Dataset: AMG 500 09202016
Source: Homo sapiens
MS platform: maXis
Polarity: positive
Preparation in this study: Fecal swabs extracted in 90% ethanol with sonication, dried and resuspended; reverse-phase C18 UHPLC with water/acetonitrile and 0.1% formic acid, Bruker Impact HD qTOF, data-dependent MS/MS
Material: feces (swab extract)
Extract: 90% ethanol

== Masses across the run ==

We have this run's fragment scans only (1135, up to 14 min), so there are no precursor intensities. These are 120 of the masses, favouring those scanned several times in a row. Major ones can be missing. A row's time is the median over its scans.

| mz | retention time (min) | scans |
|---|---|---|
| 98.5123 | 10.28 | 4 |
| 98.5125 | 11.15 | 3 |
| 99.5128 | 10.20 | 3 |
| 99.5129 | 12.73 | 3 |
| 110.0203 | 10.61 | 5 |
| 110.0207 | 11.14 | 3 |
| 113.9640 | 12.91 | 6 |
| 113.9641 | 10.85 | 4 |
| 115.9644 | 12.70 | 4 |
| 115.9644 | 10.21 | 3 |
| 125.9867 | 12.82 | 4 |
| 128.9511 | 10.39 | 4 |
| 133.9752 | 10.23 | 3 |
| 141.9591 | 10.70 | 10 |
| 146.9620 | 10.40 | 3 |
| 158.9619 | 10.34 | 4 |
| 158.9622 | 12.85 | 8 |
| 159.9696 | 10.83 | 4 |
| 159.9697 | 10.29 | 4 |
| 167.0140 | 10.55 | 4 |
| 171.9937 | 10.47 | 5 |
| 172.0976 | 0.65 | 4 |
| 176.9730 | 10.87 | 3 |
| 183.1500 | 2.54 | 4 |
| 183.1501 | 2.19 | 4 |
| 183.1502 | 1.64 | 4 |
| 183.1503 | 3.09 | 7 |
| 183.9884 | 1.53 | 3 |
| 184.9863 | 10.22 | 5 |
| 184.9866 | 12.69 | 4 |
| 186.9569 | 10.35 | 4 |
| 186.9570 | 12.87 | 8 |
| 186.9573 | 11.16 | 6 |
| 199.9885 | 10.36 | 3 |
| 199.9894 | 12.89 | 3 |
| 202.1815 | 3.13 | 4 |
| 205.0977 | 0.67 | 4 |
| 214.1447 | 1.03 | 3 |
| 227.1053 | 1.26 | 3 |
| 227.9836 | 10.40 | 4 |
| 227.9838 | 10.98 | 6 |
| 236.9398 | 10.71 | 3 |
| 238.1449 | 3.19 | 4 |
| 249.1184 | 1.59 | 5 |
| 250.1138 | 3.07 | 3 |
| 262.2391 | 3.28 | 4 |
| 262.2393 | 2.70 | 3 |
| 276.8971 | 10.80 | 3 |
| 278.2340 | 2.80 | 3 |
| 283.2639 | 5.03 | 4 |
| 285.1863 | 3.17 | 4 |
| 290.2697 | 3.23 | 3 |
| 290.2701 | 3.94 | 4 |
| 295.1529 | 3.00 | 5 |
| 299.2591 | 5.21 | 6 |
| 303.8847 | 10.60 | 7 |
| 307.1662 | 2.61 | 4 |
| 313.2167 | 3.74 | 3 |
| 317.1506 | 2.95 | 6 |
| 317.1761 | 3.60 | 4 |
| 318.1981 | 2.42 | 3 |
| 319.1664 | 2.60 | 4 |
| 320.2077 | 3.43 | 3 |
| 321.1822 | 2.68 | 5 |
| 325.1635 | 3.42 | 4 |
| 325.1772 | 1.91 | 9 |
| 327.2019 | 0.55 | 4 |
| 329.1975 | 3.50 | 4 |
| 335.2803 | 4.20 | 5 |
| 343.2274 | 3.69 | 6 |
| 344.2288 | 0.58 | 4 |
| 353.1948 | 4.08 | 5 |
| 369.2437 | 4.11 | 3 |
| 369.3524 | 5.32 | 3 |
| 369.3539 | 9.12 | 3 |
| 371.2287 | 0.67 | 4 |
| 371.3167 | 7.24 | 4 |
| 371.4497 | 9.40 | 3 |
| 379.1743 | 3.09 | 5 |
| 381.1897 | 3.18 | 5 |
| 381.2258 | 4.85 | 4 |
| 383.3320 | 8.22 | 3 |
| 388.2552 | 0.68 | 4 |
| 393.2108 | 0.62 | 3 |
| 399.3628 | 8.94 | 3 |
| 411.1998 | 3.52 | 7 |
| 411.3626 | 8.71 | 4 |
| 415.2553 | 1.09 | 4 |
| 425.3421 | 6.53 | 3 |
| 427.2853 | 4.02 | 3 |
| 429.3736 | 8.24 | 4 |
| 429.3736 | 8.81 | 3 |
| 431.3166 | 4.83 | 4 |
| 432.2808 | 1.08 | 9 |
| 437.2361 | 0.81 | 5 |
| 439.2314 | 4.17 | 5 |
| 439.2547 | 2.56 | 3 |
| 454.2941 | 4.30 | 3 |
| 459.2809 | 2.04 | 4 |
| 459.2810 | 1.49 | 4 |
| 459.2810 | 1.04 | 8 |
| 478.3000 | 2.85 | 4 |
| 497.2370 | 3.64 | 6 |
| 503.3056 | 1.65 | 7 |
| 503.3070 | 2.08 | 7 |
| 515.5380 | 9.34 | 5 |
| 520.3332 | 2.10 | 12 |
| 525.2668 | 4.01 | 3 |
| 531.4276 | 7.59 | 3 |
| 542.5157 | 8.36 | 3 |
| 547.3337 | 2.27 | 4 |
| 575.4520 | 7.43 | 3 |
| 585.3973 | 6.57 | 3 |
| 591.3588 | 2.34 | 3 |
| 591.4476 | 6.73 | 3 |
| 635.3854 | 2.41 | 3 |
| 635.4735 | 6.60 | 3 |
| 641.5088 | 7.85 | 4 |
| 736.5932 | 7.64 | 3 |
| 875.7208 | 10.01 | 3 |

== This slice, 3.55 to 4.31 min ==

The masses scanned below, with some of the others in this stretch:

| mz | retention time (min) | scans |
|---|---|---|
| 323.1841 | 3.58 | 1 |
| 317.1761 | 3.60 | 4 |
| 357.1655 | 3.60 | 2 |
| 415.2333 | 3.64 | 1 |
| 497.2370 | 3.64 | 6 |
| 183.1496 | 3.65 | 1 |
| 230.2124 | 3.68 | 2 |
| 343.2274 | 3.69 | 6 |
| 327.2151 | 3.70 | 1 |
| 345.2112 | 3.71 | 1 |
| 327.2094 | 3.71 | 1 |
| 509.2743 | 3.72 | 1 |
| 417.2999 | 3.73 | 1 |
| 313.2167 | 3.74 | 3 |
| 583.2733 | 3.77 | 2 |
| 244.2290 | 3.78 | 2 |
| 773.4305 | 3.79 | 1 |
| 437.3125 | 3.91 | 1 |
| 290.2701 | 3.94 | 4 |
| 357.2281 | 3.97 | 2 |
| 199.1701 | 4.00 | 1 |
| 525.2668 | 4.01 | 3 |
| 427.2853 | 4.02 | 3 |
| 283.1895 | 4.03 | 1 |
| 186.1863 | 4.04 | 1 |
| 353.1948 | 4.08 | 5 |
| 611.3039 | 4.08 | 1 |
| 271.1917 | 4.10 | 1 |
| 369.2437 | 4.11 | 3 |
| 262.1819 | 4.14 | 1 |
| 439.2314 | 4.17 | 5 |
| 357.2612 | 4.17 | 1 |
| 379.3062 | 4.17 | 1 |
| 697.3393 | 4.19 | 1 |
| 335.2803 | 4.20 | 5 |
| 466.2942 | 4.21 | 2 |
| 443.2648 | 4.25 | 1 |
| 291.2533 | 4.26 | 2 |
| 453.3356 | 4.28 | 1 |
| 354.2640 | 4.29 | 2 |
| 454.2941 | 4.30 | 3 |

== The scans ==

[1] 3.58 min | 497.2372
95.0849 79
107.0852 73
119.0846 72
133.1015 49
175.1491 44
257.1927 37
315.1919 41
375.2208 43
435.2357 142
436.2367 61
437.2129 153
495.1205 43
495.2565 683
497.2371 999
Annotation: Ion formula probably C25H37O10+. This scan alone may not settle the call.

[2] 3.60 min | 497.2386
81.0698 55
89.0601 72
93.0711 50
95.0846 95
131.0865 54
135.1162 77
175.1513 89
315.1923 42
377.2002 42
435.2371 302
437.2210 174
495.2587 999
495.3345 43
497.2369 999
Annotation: Composition C25H37O10+; not identified further. This scan alone may not settle the call.

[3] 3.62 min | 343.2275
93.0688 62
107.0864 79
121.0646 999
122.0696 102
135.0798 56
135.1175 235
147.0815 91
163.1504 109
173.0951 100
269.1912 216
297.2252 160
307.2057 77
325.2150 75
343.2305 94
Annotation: Likely formula C22H30O3 ([M+H]+, ion C22H31O3+). Confidence 0.96. Likely class: Steroids and steroid derivatives.
Possible structures for C22H30O3 [M+H]+ (probability): 34% 3-oxo-23,24-bisnorchola-1,4-dien-22-oate, CC(C(=O)O)C1CCC2C3CCC4=CC(=O)C=CC4(C)C3CCC12C; 66% something else

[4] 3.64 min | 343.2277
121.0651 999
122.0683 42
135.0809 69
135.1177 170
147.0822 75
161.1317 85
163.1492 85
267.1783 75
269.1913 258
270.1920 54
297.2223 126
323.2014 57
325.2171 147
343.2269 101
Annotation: Likely formula C22H30O3 ([M+H]+, ion C22H31O3+). Confidence 0.96. Likely class: Steroids and steroid derivatives.
Possible structures for C22H30O3 [M+H]+ (probability): 34% 3-oxo-23,24-bisnorchola-1,4-dien-22-oate, CC(C(=O)O)C1CCC2C3CCC4=CC(=O)C=CC4(C)C3CCC12C; 66% something else

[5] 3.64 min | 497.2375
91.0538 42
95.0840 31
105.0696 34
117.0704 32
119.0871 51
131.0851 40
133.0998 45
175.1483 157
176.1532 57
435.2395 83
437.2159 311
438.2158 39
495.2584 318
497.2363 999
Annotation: Losses from the precursor: C2H4O2 to 437.2159. Ion formula probably C25H37O10+. This scan alone may not settle the call. Confidence 0.90.

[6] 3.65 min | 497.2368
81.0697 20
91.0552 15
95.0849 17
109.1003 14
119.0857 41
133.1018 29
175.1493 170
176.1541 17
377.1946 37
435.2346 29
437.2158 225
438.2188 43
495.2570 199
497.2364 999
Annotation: Losses from the precursor: C2H4O2 to 437.2158. Ion formula probably C23H38NaO10+.

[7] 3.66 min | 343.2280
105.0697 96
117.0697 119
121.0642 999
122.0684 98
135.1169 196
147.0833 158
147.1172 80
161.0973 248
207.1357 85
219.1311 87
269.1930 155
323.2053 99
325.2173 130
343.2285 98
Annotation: Losses from the precursor: H2O to 325.2173. Likely formula C22H30O3 ([M+H]+, ion C22H31O3+). Confidence 0.82. Likely class: Steroids and steroid derivatives.
Possible structures for C22H30O3 [M+H]+ (probability): 11% boldenone propionate, CCC(=O)OC1CCC2C3CCC4=CC(=O)C=CC4(C)C3CCC12C; 6% CC(=O)COC1CCC2C3CCC4=CC(=O)C=CC4(C)C3CCC12C; 5% CC12C=CC(=O)C=C1CCC1C2CCC2(C)C(CCC(=O)O)CCC12; 5% 3-oxo-23,24-bisnorchola-1,4-dien-22-oate, CC(C(=O)O)C1CCC2C3CCC4=CC(=O)C=CC4(C)C3CCC12C; 73% something else

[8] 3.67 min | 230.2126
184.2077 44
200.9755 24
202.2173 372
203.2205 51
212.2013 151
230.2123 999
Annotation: Losses from the precursor: H2O to 212.2013, CO to 202.2173, CH2O2 to 184.2077. Likely formula C13H27NO2 ([M+H]+, ion C13H28NO2+). This scan alone may not settle the call. Confidence 0.84.

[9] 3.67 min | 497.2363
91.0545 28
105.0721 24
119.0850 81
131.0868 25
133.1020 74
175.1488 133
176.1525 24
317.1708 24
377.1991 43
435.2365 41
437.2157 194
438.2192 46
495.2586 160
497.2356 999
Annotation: Losses from the precursor: C2H4O2 to 437.2157, C6H12O6 to 317.1708. Ion formula probably C23H38NaO10+. Confidence 0.68.

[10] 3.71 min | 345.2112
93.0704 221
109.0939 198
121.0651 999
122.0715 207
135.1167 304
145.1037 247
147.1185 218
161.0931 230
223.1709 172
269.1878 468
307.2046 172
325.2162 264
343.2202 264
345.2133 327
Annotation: Small ions: 135.1167 C10H15+, 121.0651 C8H9O+, 93.0704 C7H9+. No formula scored well. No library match.

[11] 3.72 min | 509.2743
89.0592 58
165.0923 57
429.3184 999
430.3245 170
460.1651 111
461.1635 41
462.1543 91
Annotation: Losses from the precursor: SO3 to 429.3184. Small ions: 89.0592 C4H9O2+. No formula scored well. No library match.

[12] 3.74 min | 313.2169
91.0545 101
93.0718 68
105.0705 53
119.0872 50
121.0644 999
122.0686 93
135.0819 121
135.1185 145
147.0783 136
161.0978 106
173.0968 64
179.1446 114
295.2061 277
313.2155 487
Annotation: Losses from the precursor: H2O to 295.2061. Composition C21H29O2+; not identified further. This scan alone may not settle the call. Confidence 0.97.
Possible structures for C21H28O2 [M+H]+ (probability): 30% Delta(1)-progesterone, CC(=O)C1CCC2C3CCC4=CC(=O)C=CC4(C)C3CCC12C; 13% 18-hydroxypregna-1,4,20-trien-3-one, C=CC1CCC2C3CCC4=CC(=O)C=CC4(C)C3CCC12CO; 57% something else

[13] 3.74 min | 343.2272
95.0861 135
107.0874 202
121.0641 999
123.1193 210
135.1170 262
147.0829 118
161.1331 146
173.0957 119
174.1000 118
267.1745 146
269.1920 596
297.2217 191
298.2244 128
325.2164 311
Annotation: Likely formula C22H30O3 ([M+H]+, ion C22H31O3+). Confidence 0.92. Likely class: Steroids and steroid derivatives.
Possible structures for C22H30O3 [M+H]+ (probability): 34% 3-oxo-23,24-bisnorchola-1,4-dien-22-oate, CC(C(=O)O)C1CCC2C3CCC4=CC(=O)C=CC4(C)C3CCC12C; 66% something else

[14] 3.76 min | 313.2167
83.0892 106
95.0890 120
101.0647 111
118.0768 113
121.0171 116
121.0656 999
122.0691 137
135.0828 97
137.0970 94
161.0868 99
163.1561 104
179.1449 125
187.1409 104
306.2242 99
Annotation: Composition C21H29O2+; not identified further.

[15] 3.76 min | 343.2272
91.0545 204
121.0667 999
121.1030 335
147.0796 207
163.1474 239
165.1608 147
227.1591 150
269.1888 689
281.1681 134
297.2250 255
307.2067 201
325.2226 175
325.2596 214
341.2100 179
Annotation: Losses from the precursor: 2 H2O to 307.2067. Likely formula C22H30O3 ([M+H]+, ion C22H31O3+). Much of the strong signal is not assigned to this ion.

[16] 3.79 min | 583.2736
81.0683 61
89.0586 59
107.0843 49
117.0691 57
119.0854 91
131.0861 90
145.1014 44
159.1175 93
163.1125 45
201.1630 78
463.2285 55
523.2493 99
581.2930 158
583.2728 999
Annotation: Ion formula probably C27H44NaO12+. Confidence 0.61.

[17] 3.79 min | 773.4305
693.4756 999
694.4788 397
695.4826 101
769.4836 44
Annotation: Losses from the precursor: SO3 to 693.4756. Ion formula probably C34H70NaO15S+. This ion alone may not settle the call. Confidence 0.59.

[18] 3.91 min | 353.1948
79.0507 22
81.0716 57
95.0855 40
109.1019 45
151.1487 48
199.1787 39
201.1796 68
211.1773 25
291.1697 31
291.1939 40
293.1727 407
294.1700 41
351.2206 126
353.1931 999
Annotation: Losses from the precursor: C2H4O2 to 293.1727. Ion formula probably C17H30NaO6+. Confidence 0.54.

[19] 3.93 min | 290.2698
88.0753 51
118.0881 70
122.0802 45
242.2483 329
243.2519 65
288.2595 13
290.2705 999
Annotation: Composition C16H36NO3+; not identified further. This scan alone may not settle the call. Confidence 0.95.

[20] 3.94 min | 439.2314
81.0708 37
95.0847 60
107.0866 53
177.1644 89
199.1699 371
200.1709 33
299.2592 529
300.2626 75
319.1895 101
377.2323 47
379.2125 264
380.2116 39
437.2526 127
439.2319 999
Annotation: Ion formula probably C21H36NaO8+. This scan alone may not settle the call. Confidence 0.87.

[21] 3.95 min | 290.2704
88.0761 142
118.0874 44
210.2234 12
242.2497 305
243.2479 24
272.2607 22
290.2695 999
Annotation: Ion formula probably C16H36NO3+.

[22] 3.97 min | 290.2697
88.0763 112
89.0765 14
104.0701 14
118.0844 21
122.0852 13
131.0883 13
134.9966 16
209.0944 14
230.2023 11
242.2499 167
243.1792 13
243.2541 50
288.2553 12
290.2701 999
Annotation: Ion formula probably C16H36NO3+.

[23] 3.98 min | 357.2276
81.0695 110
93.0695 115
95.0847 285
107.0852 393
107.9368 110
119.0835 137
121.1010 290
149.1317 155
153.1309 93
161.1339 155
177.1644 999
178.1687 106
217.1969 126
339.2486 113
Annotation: Losses from the precursor: C6H12O6 to 177.1644. Likely formula C19H32O6 ([M+H]+, ion C19H33O6+). Confidence 0.81.

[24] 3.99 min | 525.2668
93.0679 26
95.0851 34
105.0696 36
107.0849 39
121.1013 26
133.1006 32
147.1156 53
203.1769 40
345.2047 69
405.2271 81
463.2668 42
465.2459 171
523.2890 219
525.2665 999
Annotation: Losses from the precursor: C2H4O2 to 465.2459, C6H12O6 to 345.2047. Ion formula probably C25H42NaO10+. This scan alone may not settle the call. Confidence 0.63.

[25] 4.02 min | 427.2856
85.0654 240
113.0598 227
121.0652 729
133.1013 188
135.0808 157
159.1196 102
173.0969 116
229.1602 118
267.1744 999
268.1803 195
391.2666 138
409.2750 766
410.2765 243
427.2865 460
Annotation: Likely formula C27H38O4 ([M+H]+, ion C27H39O4+). Confidence 0.95. Likely class: Steroids and steroid derivatives.

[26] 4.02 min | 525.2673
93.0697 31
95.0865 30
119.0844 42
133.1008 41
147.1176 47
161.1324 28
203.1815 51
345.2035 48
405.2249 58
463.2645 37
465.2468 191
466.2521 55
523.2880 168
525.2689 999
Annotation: Losses from the precursor: C2H4O2 to 465.2468, C6H12O6 to 345.2035. Ion formula probably C25H42NaO10+. This scan alone may not settle the call. Confidence 0.65.

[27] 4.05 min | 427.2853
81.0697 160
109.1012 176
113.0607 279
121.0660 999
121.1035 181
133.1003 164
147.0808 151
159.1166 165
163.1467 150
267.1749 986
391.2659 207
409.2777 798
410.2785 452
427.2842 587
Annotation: Small ions: 159.1166 C12H15+, 113.0607 C6H9O2+, 109.1012 C8H13+, 81.0697 C6H9+. No formula scored well. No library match.

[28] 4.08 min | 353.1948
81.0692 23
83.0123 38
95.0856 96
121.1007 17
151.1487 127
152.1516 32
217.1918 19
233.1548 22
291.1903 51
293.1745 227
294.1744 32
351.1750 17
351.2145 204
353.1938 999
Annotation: Likely formula C17H30O6 ([M+Na]+, ion C17H30NaO6+). Confidence 0.96.
Possible structures for C17H30O6 [M+Na]+ (probability): 11% (3,7-diacetyloxy-2,8-dimethylnonan-5-yl) acetate, CC(=O)OC(CC(OC(C)=O)C(C)C)CC(OC(C)=O)C(C)C; 11% 2,2-bis(acetyloxymethyl)nonyl acetate, CCCCCCCC(COC(C)=O)(COC(C)=O)COC(C)=O; 78% something else

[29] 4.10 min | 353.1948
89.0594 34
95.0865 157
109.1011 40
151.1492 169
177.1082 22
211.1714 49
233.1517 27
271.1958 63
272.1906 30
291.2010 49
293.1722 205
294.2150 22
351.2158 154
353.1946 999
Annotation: Losses from the precursor: C2H4O2 to 293.1722. Ion formula probably C17H30NaO6+. This scan alone may not settle the call. Confidence 0.82.

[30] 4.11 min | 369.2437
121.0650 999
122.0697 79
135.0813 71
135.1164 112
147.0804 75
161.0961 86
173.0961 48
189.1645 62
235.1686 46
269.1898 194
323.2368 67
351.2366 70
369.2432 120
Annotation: Likely formula C24H32O3 ([M+H]+, ion C24H33O3+). Confidence 0.96. Likely class: Steroids and steroid derivatives.
Possible structures for C24H32O3 [M+H]+ (probability): 47% CC(C=CC(=O)O)C1CCC2C3CCC4=CC(=O)C=CC4(C)C3CCC12C; 53% something else

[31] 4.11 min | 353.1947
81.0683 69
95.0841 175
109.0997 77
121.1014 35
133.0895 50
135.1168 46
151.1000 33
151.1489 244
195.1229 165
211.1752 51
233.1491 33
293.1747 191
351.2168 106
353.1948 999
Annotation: Likely formula C17H30O6 ([M+Na]+, ion C17H30NaO6+). Confidence 0.94.
Possible structures for C17H30O6 [M+Na]+ (probability): 5% CCCCCCCCC(OC(C)=O)C(COC(C)=O)OC(C)=O (in silico); 5% 2,2-bis(acetyloxymethyl)nonyl acetate, CCCCCCCC(COC(C)=O)(COC(C)=O)COC(C)=O; 90% something else

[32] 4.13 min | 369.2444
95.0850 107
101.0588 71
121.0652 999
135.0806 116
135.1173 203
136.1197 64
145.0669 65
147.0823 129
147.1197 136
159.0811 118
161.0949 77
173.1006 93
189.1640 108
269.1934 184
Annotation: Likely formula C24H32O3 ([M+H]+, ion C24H33O3+). Confidence 0.91. Likely class: Steroids and steroid derivatives. This scan alone may not settle the call.
Possible structures for C24H32O3 [M+H]+ (probability): 42% CC(C=CC(=O)O)C1CCC2C3CCC4=CC(=O)C=CC4(C)C3CCC12C; 58% something else

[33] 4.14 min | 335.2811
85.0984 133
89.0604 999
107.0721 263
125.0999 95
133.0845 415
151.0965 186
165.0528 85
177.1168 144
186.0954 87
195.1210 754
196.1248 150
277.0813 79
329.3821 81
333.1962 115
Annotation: Composition C18H39O5+; not identified further. This scan alone may not settle the call.

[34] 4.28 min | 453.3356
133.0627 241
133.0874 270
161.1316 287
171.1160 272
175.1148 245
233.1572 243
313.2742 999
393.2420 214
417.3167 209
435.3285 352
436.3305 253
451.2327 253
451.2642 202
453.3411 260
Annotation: Ion formula probably C30H45O3+.

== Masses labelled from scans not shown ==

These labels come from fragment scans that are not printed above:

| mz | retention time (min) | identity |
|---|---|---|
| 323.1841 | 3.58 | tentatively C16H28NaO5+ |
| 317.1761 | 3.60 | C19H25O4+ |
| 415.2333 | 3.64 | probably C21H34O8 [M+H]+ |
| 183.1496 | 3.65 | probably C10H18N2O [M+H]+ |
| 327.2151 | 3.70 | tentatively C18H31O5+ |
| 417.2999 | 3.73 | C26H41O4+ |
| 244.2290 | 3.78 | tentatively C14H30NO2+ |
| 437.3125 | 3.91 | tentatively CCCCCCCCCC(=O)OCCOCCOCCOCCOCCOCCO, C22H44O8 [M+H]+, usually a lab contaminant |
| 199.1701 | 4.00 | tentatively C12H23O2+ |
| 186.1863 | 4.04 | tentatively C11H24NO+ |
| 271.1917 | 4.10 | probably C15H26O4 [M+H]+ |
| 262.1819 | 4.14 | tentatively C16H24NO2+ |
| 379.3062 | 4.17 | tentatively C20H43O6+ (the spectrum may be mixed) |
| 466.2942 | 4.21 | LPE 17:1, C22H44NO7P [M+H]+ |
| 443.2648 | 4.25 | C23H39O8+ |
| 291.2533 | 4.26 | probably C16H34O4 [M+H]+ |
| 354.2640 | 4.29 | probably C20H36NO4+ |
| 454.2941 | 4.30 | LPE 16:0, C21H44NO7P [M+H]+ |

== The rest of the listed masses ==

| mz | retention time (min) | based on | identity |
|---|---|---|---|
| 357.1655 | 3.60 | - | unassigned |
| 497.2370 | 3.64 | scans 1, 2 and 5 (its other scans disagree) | tentatively C25H37O10+ |
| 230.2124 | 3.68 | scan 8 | probably C13H27NO2 [M+H]+ |
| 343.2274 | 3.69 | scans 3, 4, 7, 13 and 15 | probably C22H30O3 [M+H]+ |
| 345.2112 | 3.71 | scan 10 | unassigned |
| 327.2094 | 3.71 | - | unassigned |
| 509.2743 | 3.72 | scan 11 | unassigned |
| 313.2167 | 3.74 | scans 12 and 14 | probably C21H29O2+ |
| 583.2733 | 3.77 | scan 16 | tentatively C27H44NaO12+ |
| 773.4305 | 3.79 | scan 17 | tentatively C34H70NaO15S+ |
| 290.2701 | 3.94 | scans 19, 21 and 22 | probably C16H36NO3+ |
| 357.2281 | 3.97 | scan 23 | probably C19H32O6 [M+H]+ |
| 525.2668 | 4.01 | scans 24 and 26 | tentatively C25H42NaO10+ |
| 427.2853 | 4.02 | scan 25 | probably C27H38O4 [M+H]+ |
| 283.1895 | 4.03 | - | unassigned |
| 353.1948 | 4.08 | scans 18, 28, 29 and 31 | probably C17H30O6 [M+Na]+ |
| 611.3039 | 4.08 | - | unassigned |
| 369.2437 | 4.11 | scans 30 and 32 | probably C24H32O3 [M+H]+ |
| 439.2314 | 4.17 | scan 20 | tentatively C21H36NaO8+ |
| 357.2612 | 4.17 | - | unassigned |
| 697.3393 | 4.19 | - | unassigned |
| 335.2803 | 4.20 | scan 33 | probably C18H39O5+ |
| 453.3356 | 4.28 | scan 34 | tentatively C30H45O3+ |